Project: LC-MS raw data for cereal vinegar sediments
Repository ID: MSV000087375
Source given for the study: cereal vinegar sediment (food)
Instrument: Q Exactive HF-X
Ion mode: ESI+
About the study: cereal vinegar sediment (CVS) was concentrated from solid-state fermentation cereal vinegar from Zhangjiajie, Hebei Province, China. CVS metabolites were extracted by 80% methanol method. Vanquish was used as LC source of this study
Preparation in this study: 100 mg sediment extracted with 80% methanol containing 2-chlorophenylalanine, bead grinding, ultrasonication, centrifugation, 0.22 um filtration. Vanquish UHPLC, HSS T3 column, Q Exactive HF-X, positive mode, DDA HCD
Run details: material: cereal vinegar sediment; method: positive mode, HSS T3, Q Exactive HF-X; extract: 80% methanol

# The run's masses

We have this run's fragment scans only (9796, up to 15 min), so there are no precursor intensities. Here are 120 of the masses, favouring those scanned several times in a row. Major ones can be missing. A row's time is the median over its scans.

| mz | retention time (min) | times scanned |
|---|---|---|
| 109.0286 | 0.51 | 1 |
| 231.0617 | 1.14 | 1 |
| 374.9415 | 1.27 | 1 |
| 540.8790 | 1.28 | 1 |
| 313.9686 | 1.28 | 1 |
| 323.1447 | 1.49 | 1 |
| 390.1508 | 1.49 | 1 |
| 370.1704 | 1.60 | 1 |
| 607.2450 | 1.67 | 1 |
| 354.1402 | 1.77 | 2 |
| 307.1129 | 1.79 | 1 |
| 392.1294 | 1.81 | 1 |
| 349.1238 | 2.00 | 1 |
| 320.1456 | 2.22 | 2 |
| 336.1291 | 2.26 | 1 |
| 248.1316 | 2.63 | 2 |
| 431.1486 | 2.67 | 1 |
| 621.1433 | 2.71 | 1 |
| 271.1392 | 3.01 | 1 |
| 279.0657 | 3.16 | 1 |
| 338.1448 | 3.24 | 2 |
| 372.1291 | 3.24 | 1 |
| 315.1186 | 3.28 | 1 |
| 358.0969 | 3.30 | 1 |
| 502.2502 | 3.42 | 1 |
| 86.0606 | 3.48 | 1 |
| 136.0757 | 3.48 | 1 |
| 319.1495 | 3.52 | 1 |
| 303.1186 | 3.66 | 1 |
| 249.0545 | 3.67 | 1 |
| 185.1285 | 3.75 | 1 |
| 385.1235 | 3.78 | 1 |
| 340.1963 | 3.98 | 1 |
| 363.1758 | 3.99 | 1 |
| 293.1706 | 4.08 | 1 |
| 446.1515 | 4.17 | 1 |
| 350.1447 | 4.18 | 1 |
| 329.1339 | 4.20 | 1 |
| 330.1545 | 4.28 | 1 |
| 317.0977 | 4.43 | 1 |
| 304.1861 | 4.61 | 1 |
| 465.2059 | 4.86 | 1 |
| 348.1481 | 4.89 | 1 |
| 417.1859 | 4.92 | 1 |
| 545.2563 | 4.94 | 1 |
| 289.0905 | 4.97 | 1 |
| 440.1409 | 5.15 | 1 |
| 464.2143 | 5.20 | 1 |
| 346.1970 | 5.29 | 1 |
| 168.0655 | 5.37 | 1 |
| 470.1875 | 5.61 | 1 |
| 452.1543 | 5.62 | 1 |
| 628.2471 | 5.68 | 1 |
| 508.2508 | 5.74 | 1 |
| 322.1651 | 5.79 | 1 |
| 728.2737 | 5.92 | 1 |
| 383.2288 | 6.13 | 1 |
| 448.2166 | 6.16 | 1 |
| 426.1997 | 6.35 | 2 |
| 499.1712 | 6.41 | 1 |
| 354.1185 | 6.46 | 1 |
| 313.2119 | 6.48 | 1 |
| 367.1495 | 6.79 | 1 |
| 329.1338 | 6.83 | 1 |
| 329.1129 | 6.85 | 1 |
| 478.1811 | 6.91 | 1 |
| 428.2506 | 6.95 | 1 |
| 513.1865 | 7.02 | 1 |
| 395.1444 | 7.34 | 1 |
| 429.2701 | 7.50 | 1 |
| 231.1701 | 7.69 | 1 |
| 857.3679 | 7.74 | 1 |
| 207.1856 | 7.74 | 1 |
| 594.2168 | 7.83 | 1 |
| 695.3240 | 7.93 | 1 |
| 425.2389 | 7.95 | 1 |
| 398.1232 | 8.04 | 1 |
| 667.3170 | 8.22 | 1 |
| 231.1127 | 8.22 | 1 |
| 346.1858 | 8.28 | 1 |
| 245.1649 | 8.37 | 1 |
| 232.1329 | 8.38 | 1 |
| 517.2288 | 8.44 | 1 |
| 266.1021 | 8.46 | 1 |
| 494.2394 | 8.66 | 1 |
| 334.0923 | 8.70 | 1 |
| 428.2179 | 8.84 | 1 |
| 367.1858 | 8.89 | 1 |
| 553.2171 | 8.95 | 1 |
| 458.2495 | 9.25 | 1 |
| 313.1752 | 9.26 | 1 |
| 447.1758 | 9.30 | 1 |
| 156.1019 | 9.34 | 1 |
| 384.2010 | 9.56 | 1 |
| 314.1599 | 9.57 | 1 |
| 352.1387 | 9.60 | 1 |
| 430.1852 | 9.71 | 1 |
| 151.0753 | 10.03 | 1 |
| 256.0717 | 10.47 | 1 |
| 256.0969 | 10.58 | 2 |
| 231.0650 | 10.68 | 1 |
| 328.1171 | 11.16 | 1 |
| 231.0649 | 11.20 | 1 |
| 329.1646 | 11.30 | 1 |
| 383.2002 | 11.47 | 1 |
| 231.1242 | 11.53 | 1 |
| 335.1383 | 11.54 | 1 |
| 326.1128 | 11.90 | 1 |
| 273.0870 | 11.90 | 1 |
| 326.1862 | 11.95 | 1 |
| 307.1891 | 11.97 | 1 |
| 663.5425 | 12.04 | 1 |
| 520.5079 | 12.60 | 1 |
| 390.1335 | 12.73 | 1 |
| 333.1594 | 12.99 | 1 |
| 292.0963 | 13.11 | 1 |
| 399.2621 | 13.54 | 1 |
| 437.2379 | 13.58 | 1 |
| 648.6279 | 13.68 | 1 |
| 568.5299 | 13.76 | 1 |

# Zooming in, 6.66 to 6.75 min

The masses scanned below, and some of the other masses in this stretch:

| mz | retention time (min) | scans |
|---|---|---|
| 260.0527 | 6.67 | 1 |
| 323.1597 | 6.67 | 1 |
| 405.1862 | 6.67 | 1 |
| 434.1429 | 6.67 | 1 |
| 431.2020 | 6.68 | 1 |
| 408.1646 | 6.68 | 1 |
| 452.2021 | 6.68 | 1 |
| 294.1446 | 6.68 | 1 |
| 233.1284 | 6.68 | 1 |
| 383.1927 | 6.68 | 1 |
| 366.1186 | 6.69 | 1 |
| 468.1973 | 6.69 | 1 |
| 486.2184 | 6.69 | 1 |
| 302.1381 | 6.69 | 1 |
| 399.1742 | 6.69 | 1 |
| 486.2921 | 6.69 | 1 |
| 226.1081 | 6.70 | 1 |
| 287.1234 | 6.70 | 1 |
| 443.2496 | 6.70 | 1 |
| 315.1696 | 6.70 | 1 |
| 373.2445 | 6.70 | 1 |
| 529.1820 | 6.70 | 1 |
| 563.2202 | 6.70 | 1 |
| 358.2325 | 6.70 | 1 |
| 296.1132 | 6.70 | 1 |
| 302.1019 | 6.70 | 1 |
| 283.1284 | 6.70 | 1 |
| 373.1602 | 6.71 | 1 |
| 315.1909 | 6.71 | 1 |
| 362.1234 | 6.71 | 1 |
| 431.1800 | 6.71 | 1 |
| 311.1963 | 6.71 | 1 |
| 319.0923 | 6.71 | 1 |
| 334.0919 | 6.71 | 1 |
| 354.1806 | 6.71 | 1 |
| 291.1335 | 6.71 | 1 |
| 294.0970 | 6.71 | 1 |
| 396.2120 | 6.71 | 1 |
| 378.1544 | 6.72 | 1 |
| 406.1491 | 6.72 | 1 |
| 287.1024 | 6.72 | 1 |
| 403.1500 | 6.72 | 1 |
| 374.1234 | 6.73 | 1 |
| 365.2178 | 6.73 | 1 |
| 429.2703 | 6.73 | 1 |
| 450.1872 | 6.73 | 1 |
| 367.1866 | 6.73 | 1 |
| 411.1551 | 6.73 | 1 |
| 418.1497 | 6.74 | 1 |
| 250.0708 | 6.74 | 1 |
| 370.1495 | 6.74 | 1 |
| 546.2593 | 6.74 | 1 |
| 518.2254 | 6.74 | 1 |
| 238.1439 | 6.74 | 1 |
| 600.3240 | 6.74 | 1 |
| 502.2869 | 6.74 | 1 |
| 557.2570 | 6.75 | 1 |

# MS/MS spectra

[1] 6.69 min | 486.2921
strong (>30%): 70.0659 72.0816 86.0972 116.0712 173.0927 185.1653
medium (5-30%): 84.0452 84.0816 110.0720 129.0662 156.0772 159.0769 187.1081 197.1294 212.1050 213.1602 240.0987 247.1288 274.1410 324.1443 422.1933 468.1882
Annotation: Likely formula C22H39N5O7 ([M+H]+, ion C22H40N5O7+). Confidence 0.99.
Peak formulas, by exact mass:
  70.0659: C4H8N+
  72.0816: C4H10N+
  84.0452: C4H6NO+
  84.0816: C5H10N+
  86.0972: C5H12N+
  110.0720: C5H8N3+
  116.0712: C5H10NO2+
  129.0662: C5H9N2O2+
  156.0772: C6H10N3O2+
  159.0769: C6H11N2O3+
  173.0927: C7H13N2O3+
  185.1653: C10H21N2O+
  187.1081: C8H15N2O3+
  197.1294: C10H17N2O2+
  213.1602: C11H21N2O2+
  240.0987: C10H14N3O4+
  274.1410: C11H20N3O5+

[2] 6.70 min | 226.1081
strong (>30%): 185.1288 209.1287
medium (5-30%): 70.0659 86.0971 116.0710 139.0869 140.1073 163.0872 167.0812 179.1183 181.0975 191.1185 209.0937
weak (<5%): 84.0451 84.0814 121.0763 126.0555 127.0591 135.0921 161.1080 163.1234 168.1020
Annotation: By mass alone: 140.1073 C8H14NO+, 116.0710 C5H10NO2+, 86.0971 C5H12N+, 70.0659 C4H8N+.

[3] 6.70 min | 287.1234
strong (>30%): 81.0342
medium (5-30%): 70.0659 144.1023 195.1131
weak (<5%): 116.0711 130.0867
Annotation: The ion is C12H19N2O6+. Confidence 0.97.
Peak formulas, by exact mass:
  70.0659: C4H8N+
  81.0342: C5H5O+
  130.0867: C6H12NO2+
  144.1023: C7H14NO2+
  195.1131: C10H15N2O2+ (C2H4O4 lost)

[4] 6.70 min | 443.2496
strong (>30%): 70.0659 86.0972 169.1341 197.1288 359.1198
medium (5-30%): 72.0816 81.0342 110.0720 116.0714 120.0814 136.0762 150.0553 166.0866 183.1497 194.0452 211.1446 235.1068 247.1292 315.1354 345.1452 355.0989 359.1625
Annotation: Best ion formula, uncertain: C20H35N4O7+. Another ion of the same compound would help confirm this. Confidence 0.75.
Peak formulas, by exact mass:
  70.0659: C4H8N+
  72.0816: C4H10N+
  81.0342: C5H5O+
  86.0972: C5H12N+
  110.0720: C5H8N3+
  116.0714: C5H10NO2+
  120.0814: C8H10N+
  136.0762: C8H10NO+
  150.0553: C8H8NO2+
  166.0866: C9H12NO2+
  169.1341: C9H17N2O+
  183.1497: C10H19N2O+
  194.0452: C9H8NO4+
  197.1288: C10H17N2O2+
  211.1446: C11H19N2O2+
  247.1292: C10H19N2O5+
  315.1354: C17H19N2O4+

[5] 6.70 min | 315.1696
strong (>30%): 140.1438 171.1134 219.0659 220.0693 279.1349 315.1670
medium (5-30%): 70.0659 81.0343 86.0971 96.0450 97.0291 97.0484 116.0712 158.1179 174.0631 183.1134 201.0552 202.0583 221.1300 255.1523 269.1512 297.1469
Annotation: By mass alone: 171.1134 C8H15N2O2+, 158.1179 C8H16NO2+, 140.1438 C9H18N+, 116.0712 C5H10NO2+, 97.0291 C5H5O2+, 96.0450 C5H6NO+, 86.0971 C5H12N+, 81.0343 C5H5O+, 70.0659 C4H8N+. Often a marker: 70.0659 (proline immonium); isomers are possible.

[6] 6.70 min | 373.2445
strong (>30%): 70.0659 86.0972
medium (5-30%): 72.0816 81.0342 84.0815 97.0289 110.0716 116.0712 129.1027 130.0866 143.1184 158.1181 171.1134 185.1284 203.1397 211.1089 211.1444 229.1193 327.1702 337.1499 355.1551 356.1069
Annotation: Best ion formula, uncertain: C17H33N4O5+. Confidence 0.72.
Peak formulas, by exact mass:
  70.0659: C4H8N+
  72.0816: C4H10N+
  81.0342: C5H5O+
  84.0815: C5H10N+
  86.0972: C5H12N+
  97.0289: C5H5O2+
  110.0716: C5H8N3+
  116.0712: C5H10NO2+
  129.1027: C6H13N2O+
  130.0866: C6H12NO2+
  143.1184: C7H15N2O+
  158.1181: C8H16NO2+
  171.1134: C8H15N2O2+
  185.1284: C9H17N2O2+
  203.1397: C9H19N2O3+
  211.1089: C10H15N2O3+
  211.1444: C11H19N2O2+
  229.1193: C10H17N2O4+

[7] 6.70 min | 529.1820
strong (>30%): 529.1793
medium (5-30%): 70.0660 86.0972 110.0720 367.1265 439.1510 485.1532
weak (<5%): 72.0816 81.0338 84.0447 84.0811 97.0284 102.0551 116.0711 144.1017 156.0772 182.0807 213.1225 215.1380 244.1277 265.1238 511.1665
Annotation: By mass alone: 156.0772 C6H10N3O2+, 116.0711 C5H10NO2+, 110.0720 C5H8N3+, 102.0551 C4H8NO2+, 86.0972 C5H12N+, 84.0811 C5H10N+, 84.0447 C4H6NO+, 81.0338 C5H5O+, 72.0816 C4H10N+, 70.0660 C4H8N+. Often a marker: 110.0720 (histidine immonium), 86.0972 (leucine or isoleucine immonium), 84.0811 (lysine or pipecolate immonium); isomers are possible.

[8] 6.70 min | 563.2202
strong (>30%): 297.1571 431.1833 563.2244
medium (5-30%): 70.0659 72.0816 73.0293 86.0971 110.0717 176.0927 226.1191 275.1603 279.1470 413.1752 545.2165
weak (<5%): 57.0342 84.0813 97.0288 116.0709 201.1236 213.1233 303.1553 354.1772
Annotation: By mass alone: 110.0717 C5H8N3+, 86.0971 C5H12N+, 73.0293 C3H5O2+, 72.0816 C4H10N+, 70.0659 C4H8N+. Often a marker: 86.0971 (leucine or isoleucine immonium), 70.0659 (proline immonium); isomers are possible.

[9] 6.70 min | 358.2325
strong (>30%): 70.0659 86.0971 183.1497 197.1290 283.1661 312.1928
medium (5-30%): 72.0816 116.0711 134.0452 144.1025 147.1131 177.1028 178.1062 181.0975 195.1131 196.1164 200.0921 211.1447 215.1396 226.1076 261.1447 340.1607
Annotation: Losses from the precursor: C2H6O to 312.1928. By mass alone: 147.1131 C6H15N2O2+, 144.1025 C7H14NO2+, 116.0711 C5H10NO2+, 86.0971 C5H12N+, 72.0816 C4H10N+, 70.0659 C4H8N+. Often a marker: 86.0971 (leucine or isoleucine immonium), 70.0659 (proline immonium); isomers are possible.

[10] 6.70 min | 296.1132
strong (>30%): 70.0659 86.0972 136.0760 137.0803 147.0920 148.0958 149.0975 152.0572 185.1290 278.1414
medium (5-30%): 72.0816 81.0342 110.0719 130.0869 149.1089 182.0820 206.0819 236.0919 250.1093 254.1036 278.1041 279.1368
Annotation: Likely formula C14H17NO6 ([M+H]+, ion C14H18NO6+).

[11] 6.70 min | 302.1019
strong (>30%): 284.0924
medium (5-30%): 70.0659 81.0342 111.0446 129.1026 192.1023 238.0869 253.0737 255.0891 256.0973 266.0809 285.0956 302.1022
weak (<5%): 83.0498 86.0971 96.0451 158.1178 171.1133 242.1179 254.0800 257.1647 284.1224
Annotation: Best ion formula, uncertain: C16H16NO5+. Confidence 0.87.
Peak formulas, by exact mass:
  70.0659: C4H8N+
  81.0342: C5H5O+
  111.0446: C6H7O2+
  238.0869: C15H12NO2+ (CH2O2 + H2O lost)
  253.0737: C15H11NO3+•
  256.0973: C15H14NO3+ (CH2O2 lost)
  284.0924: C16H14NO4+ (H2O lost)
  302.1022: precursor

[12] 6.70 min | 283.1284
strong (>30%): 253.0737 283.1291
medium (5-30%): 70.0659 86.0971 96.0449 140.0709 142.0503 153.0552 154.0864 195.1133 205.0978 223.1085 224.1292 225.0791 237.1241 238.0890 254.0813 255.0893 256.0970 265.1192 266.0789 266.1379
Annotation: Best ion formula, uncertain: C13H19N2O5+. This scan alone may not settle the call.

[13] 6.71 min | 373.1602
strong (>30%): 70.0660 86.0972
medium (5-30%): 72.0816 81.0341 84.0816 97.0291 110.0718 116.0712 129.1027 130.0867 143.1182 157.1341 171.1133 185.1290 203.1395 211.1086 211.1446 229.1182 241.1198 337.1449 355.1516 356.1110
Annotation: Best ion formula, uncertain: C16H25N2O8+. Another ion of the same compound would help confirm this. Confidence 0.86.
Peak formulas, by exact mass:
  70.0660: C4H8N+
  72.0816: C4H10N+
  81.0341: C5H5O+
  84.0816: C5H10N+
  86.0972: C5H12N+
  97.0291: C5H5O2+
  116.0712: C5H10NO2+
  129.1027: C6H13N2O+
  130.0867: C6H12NO2+
  143.1182: C7H15N2O+
  157.1341: C8H17N2O+
  171.1133: C8H15N2O2+
  185.1290: C9H17N2O2+
  203.1395: C9H19N2O3+
  211.1086: C10H15N2O3+
  211.1446: C11H19N2O2+
  241.1198: C11H17N2O4+
  355.1516: C16H23N2O7+ (H2O lost)

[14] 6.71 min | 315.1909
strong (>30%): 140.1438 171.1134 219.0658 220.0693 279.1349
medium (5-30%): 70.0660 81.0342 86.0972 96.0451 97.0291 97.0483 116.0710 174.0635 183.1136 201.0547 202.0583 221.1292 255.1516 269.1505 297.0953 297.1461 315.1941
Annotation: Losses from the precursor: C2H6O to 269.1505. By mass alone: 171.1134 C8H15N2O2+, 140.1438 C9H18N+, 116.0710 C5H10NO2+, 97.0291 C5H5O2+, 96.0451 C5H6NO+, 86.0972 C5H12N+, 81.0342 C5H5O+, 70.0660 C4H8N+. Often a marker: 70.0660 (proline immonium); isomers are possible.

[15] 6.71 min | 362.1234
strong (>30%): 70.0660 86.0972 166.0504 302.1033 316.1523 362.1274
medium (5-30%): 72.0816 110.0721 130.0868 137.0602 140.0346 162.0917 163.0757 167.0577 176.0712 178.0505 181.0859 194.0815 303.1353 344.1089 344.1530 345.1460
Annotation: Losses from the precursor: C2H4O2 to 302.1033. By mass alone: 140.0346 C6H6NO3+, 130.0868 C6H12NO2+, 110.0721 C5H8N3+, 86.0972 C5H12N+, 72.0816 C4H10N+, 70.0660 C4H8N+. Often a marker: 86.0972 (leucine or isoleucine immonium), 70.0660 (proline immonium); isomers are possible.

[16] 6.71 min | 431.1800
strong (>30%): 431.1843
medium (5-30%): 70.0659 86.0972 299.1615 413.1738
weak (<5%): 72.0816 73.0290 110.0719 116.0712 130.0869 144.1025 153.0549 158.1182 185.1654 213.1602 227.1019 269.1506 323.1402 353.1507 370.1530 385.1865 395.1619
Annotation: Best ion formula, uncertain: C22H27N2O7+. Confidence 0.72.
Peak formulas, by exact mass:
  70.0659: C4H8N+
  72.0816: C4H10N+
  73.0290: C3H5O2+
  86.0972: C5H12N+
  116.0712: C5H10NO2+
  130.0869: C6H12NO2+
  144.1025: C7H14NO2+
  153.0549: C8H9O3+
  158.1182: C8H16NO2+
  185.1654: C10H21N2O+
  213.1602: C11H21N2O2+
  269.1506: C13H21N2O4+
  299.1615: C14H23N2O5+
  323.1402: C19H19N2O3+
  353.1507: C20H21N2O4+ (C2H6O3 lost)
  370.1530: C20H22N2O5+•
  395.1619: C22H23N2O5+ (2 H2O lost)
  413.1738: C22H25N2O6+ (H2O lost)
  431.1843: precursor

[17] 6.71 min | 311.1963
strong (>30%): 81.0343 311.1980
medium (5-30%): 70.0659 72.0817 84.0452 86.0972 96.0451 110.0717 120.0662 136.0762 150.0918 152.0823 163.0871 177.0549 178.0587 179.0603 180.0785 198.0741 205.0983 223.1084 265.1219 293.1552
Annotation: Best ion formula, uncertain: C16H27N2O4+. Another ion of the same compound would help confirm this. Confidence 0.84.
Peak formulas, by exact mass:
  70.0659: C4H8N+
  72.0817: C4H10N+
  81.0343: C5H5O+
  84.0452: C4H6NO+
  86.0972: C5H12N+
  96.0451: C5H6NO+
  120.0662: C4H10NO3+
  136.0762: C8H10NO+
  150.0918: C9H12NO+
  163.0871: C9H11N2O+
  180.0785: C10H12O3+•
  223.1084: C11H15N2O3+ (C5H12O lost)
  311.1980: precursor

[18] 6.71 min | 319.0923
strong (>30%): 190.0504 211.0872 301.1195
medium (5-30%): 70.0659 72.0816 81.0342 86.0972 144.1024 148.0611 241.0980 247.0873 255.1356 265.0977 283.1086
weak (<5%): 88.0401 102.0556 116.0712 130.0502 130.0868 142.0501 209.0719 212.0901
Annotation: Losses from the precursor: C5H7NO3 to 190.0504. By mass alone: 148.0611 C5H10NO4+, 144.1024 C7H14NO2+, 86.0972 C5H12N+, 81.0342 C5H5O+, 72.0816 C4H10N+, 70.0659 C4H8N+.

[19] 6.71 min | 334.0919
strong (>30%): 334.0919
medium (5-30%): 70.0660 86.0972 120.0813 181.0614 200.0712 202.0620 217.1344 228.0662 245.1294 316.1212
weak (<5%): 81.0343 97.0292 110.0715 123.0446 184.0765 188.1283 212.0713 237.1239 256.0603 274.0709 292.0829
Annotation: Reads as metal adduct ion. Confidence 0.57.

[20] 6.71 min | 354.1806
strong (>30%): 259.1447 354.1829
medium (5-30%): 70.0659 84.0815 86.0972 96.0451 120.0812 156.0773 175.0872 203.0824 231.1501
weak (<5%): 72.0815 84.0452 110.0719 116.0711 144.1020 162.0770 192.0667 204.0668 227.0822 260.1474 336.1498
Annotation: Best ion formula, uncertain: C20H24N3O3+. Confidence 0.72.
Peak formulas, by exact mass:
  70.0659: C4H8N+
  84.0815: C5H10N+
  86.0972: C5H12N+
  96.0451: C5H6NO+
  110.0719: C5H8N3+
  116.0711: C5H10NO2+
  120.0812: C8H10N+
  156.0773: C6H10N3O2+
  175.0872: C10H11N2O+
  203.0824: C11H11N2O2+
  227.0822: C13H11N2O2+
  231.1501: C14H19N2O+
  259.1447: C15H19N2O2+ (C5H5NO lost)
  354.1829: precursor

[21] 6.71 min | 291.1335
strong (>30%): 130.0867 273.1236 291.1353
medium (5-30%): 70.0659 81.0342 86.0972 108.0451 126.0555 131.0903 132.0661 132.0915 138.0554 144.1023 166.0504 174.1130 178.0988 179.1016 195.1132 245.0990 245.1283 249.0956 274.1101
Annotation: Best ion formula, uncertain: C15H19N2O4+. Confidence 0.81.
Peak formulas, by exact mass:
  70.0659: C4H8N+
  81.0342: C5H5O+
  86.0972: C5H12N+
  108.0451: C6H6NO+
  126.0555: C6H8NO2+
  130.0867: C6H12NO2+
  132.0661: C5H10NO3+
  138.0554: C7H8NO2+
  144.1023: C7H14NO2+
  166.0504: C8H8NO3+
  178.0988: C11H14O2+•
  195.1132: C10H15N2O2+ (C5H4O2 lost)
  273.1236: C15H17N2O3+ (H2O lost)
  291.1353: precursor

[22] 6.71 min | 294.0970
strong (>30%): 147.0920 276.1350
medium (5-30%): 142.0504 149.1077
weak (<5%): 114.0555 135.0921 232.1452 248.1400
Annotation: Best ion formula, uncertain: C14H16NO6+. Another ion of the same compound would help confirm this. Some main peaks are unassigned, so the spectrum may be mixed.

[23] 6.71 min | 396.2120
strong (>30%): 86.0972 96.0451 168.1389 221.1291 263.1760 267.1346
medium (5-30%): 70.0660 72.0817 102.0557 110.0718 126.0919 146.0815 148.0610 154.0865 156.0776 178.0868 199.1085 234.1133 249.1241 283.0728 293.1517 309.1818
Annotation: Formula candidates: C19H30N3O6+ 0.15. By mass alone: 168.1389 C10H18NO+, 156.0776 C6H10N3O2+, 146.0815 C6H12NO3+, 126.0919 C7H12NO+, 110.0718 C5H8N3+, 102.0557 C4H8NO2+, 96.0451 C5H6NO+, 86.0972 C5H12N+, 72.0817 C4H10N+, 70.0660 C4H8N+. Often a marker: 86.0972 (leucine or isoleucine immonium), 70.0660 (proline immonium); isomers are possible.

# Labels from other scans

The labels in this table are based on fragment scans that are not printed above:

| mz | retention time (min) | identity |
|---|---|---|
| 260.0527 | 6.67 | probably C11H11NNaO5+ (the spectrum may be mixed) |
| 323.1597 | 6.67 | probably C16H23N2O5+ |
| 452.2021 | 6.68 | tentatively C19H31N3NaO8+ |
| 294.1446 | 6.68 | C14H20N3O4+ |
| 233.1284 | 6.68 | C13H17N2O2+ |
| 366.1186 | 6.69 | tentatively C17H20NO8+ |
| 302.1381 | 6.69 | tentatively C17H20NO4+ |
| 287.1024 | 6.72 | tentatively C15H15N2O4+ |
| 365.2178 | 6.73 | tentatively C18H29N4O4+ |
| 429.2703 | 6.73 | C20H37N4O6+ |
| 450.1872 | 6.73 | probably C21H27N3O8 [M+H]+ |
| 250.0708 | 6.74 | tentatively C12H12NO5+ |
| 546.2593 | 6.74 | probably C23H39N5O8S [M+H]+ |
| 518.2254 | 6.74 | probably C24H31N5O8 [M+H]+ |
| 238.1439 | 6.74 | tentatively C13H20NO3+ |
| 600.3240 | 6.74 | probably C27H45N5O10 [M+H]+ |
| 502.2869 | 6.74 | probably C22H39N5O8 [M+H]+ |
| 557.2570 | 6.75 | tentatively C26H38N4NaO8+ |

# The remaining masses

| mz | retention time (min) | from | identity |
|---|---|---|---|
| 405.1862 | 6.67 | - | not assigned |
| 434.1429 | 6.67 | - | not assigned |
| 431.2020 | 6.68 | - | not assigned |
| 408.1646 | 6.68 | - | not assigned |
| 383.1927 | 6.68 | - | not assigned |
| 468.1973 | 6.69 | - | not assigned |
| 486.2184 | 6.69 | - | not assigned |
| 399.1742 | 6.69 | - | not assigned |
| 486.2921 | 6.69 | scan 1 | probably C22H39N5O7 [M+H]+ |
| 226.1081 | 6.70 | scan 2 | not assigned |
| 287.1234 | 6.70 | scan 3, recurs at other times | C12H19N2O6+ (perhaps background, or a peak's tail) |
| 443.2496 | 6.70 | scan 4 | tentatively C20H35N4O7+ |
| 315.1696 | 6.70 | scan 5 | not assigned |
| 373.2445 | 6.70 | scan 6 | tentatively C17H33N4O5+ |
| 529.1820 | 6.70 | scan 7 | not assigned |
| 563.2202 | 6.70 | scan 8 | not assigned |
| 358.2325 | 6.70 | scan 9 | not assigned |
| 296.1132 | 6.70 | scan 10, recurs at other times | probably C14H17NO6 [M+H]+ (perhaps background, or a peak's tail) |
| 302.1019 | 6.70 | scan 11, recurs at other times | tentatively C16H16NO5+ (perhaps background, or a peak's tail) |
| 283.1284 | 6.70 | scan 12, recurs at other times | tentatively C13H19N2O5+ (perhaps background, or a peak's tail) |
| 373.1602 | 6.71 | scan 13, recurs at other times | tentatively C16H25N2O8+ (perhaps background, or a peak's tail) |
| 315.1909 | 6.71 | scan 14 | not assigned |
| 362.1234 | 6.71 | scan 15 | not assigned |
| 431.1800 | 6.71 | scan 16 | tentatively C22H27N2O7+ |
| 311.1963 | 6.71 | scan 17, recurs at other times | tentatively C16H27N2O4+ (perhaps background, or a peak's tail) |
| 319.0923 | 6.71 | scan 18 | not assigned |
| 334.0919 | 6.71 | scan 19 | probably a metal adduct ion |
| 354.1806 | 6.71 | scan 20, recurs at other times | tentatively C20H24N3O3+ (perhaps background, or a peak's tail) |
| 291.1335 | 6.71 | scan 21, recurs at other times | tentatively C15H19N2O4+ (perhaps background, or a peak's tail) |
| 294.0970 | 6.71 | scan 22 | tentatively C14H16NO6+ (the spectrum may be mixed) |
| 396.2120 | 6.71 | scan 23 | not assigned |
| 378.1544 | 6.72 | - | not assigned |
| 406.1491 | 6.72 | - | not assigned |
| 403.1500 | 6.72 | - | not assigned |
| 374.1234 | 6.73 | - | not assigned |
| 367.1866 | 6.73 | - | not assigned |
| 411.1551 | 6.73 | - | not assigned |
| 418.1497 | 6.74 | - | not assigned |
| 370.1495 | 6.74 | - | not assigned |